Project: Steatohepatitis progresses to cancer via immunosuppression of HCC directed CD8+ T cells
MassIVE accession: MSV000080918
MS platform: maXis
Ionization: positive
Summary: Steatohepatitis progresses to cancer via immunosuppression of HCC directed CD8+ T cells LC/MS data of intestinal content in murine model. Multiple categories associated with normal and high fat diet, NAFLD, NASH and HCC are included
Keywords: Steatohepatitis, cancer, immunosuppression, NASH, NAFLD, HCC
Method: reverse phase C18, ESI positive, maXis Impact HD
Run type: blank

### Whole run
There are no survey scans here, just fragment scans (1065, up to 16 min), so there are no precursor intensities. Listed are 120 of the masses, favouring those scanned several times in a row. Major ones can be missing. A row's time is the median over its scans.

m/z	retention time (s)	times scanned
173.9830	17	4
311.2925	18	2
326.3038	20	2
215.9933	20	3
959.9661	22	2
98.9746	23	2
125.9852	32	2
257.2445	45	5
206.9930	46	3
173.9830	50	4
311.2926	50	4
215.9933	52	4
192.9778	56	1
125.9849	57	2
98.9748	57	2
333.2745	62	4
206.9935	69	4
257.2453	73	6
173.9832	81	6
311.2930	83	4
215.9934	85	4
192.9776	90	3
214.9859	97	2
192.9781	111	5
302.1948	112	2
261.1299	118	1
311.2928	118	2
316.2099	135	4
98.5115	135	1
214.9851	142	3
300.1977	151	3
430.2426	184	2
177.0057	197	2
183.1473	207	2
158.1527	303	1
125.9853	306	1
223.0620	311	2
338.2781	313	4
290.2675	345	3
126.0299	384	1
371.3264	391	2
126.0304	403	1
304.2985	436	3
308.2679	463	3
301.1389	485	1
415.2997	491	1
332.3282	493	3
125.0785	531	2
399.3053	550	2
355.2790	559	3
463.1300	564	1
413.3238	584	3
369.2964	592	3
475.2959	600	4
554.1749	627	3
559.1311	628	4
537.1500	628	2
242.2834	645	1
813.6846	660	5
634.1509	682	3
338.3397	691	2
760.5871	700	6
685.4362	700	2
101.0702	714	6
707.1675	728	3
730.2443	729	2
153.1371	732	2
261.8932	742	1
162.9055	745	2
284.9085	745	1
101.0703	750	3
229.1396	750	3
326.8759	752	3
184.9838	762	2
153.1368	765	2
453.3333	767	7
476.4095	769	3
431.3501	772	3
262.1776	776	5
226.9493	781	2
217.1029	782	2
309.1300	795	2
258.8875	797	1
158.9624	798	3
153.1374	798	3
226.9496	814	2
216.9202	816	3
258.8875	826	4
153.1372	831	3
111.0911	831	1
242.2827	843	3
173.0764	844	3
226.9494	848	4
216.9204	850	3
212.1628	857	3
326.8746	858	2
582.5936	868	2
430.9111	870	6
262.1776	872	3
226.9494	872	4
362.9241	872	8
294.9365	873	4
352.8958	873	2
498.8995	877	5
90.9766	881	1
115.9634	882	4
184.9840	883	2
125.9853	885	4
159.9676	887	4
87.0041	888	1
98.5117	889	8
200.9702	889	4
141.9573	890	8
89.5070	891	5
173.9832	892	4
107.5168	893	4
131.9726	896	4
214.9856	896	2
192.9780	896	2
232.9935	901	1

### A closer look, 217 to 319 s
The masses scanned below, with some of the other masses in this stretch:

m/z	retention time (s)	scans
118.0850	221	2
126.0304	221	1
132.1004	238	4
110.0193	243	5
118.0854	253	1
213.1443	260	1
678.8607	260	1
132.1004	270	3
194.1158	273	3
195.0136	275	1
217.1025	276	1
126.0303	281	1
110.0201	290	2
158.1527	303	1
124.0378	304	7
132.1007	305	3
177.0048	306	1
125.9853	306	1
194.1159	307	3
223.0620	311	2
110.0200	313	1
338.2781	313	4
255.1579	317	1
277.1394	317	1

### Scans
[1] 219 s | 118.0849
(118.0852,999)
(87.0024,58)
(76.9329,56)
Tentative composition C5H12NO2+. A better scan would help confirm this.

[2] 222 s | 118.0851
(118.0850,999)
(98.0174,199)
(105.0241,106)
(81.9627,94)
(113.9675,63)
Tentative composition C5H12NO2+. A better scan would help confirm this.

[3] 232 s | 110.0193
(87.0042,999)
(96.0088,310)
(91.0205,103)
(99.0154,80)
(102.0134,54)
Reads as inorganic or metal-containing ion. A better scan would help confirm this. Confidence 0.80.

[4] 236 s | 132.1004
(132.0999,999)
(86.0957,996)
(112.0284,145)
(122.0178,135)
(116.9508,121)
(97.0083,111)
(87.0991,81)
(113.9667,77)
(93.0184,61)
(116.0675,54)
Mass differences fit CH2O2 to 86.0957.

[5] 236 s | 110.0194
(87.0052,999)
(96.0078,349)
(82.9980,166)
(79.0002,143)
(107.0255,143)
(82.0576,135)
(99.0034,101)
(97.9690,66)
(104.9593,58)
Reads as inorganic or metal-containing ion. A better scan would help confirm this. Confidence 0.80.

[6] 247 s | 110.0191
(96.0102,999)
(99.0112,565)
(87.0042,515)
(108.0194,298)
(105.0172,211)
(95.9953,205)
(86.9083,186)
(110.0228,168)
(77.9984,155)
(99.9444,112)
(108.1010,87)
Reads as inorganic or metal-containing ion. Confidence 0.81.

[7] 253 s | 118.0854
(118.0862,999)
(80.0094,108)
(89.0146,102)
The ion is C5H12NO2+. A better scan would help confirm this.

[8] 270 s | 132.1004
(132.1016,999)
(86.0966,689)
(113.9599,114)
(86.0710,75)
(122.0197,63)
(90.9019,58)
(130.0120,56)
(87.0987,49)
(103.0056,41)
[M+H]+ of C6H13NO2; a weak lead is Leucine, CC(C)CC(N)C(=O)O or something close to it. Confidence 0.52. Likely class: Carboxylic acids and derivatives. A better scan would help confirm this.
Annotated peaks:
- 132.1016: C6H14NO2+ (precursor)
- 86.0966: C5H12N+

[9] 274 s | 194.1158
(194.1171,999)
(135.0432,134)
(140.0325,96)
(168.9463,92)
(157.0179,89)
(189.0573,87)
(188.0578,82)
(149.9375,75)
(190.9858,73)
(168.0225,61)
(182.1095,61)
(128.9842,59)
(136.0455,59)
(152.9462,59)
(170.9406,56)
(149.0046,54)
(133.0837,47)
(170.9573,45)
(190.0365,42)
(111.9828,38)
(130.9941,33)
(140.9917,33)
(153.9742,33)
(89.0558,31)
The ion is C11H16NO2+. A better scan would help confirm this.

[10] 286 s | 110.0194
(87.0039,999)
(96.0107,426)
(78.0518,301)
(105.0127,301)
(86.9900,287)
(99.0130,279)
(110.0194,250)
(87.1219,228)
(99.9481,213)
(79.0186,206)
Reads as inorganic or metal-containing ion. A better scan would help confirm this. Confidence 0.80.

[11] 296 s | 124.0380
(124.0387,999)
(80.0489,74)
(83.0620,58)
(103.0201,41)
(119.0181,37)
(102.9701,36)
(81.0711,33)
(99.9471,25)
The ion is C6H6NO2+. A better scan would help confirm this.

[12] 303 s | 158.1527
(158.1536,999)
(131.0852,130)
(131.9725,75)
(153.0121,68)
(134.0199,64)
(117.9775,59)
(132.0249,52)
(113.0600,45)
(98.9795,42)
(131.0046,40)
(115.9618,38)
Tentative composition C9H20NO+. A better scan would help confirm this.

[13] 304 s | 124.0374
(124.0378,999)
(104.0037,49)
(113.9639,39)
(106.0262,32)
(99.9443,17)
Tentative composition C4H7NNaO2+. A better scan would help confirm this.

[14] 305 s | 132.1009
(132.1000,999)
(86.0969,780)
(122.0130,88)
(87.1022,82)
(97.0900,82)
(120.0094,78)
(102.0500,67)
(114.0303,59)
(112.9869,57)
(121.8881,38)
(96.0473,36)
Formula candidates: C6H14NO2+ 0.29.

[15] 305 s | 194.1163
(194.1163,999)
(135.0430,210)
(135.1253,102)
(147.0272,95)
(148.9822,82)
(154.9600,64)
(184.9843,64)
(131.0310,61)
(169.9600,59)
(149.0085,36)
The ion is C11H16NO2+. A better scan would help confirm this.

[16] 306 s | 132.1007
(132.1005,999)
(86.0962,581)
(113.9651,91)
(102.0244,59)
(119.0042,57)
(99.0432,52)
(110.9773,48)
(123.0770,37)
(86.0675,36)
C6H14NO2+; most likely C6H13NO2 as [M+H]+. No structure assigned. Confidence 0.74.
Chance of each structure for C6H13NO2 [M+H]+:
- 21% Isoleucine, CCC(C)C(N)C(=O)O
- 4% Leucine, CC(C)CC(N)C(=O)O
- 75% other
Annotated peaks:
- 132.1005: C6H14NO2+ (precursor)
- 86.0962: C5H12N+

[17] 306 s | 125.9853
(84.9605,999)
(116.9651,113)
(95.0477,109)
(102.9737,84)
Reads as inorganic or metal-containing ion. A better scan would help confirm this. Confidence 0.77.

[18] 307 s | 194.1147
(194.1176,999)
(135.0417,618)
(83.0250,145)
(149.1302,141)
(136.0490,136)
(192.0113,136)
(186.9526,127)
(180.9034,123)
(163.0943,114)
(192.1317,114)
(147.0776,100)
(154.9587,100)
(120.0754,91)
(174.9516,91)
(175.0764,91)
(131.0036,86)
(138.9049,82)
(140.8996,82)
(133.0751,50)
Mass differences fit C3H9N to 135.0417.

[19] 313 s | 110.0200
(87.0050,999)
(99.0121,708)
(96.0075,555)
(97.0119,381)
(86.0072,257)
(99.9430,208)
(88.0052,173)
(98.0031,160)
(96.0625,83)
Reads as inorganic or metal-containing ion. Confidence 0.81.

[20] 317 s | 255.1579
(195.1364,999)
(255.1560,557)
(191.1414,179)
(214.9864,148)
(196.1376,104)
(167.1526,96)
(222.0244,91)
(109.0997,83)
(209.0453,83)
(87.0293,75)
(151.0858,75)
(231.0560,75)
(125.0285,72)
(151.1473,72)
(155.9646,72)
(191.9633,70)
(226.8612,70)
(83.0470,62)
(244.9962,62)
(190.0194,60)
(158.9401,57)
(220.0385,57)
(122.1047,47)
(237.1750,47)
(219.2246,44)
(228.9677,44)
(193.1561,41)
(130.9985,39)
Tentative composition C12H24NaO4+. Confidence 0.66.
Annotated peaks:
- 255.1560: C12H24NaO4+ (precursor)
- 195.1364: C10H20NaO2+
- 193.1561: C11H22NaO+
- 191.1414: C11H20NaO+
- 83.0470: C3H8NaO+

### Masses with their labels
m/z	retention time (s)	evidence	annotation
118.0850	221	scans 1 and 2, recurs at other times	tentatively C5H12NO2+ (perhaps background, or a peak's tail)
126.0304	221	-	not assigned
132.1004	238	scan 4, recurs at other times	not assigned (perhaps background, or a peak's tail)
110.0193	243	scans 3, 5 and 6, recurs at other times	probably an inorganic or metal-containing ion (perhaps background, or a peak's tail)
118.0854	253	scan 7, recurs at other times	probably C5H12NO2+ (perhaps background, or a peak's tail)
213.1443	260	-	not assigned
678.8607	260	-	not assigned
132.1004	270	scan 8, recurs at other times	tentatively Leucine or an isomer, C6H13NO2 [M+H]+ (perhaps background, or a peak's tail)
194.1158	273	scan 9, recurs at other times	probably C11H16NO2+ (perhaps background, or a peak's tail)
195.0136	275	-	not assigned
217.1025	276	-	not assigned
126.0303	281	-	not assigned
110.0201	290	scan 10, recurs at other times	probably an inorganic or metal-containing ion (perhaps background, or a peak's tail)
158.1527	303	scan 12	tentatively C9H20NO+
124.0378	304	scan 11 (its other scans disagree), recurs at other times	probably C6H6NO2+ (perhaps background, or a peak's tail)
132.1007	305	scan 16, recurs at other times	probably C6H13NO2 [M+H]+ (perhaps background, or a peak's tail)
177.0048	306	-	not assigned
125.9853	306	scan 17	probably an inorganic or metal-containing ion
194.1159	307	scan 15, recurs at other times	probably C11H16NO2+ (perhaps background, or a peak's tail)
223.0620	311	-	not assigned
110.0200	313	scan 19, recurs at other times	probably an inorganic or metal-containing ion (perhaps background, or a peak's tail)
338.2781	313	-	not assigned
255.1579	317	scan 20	tentatively C12H24NaO4+
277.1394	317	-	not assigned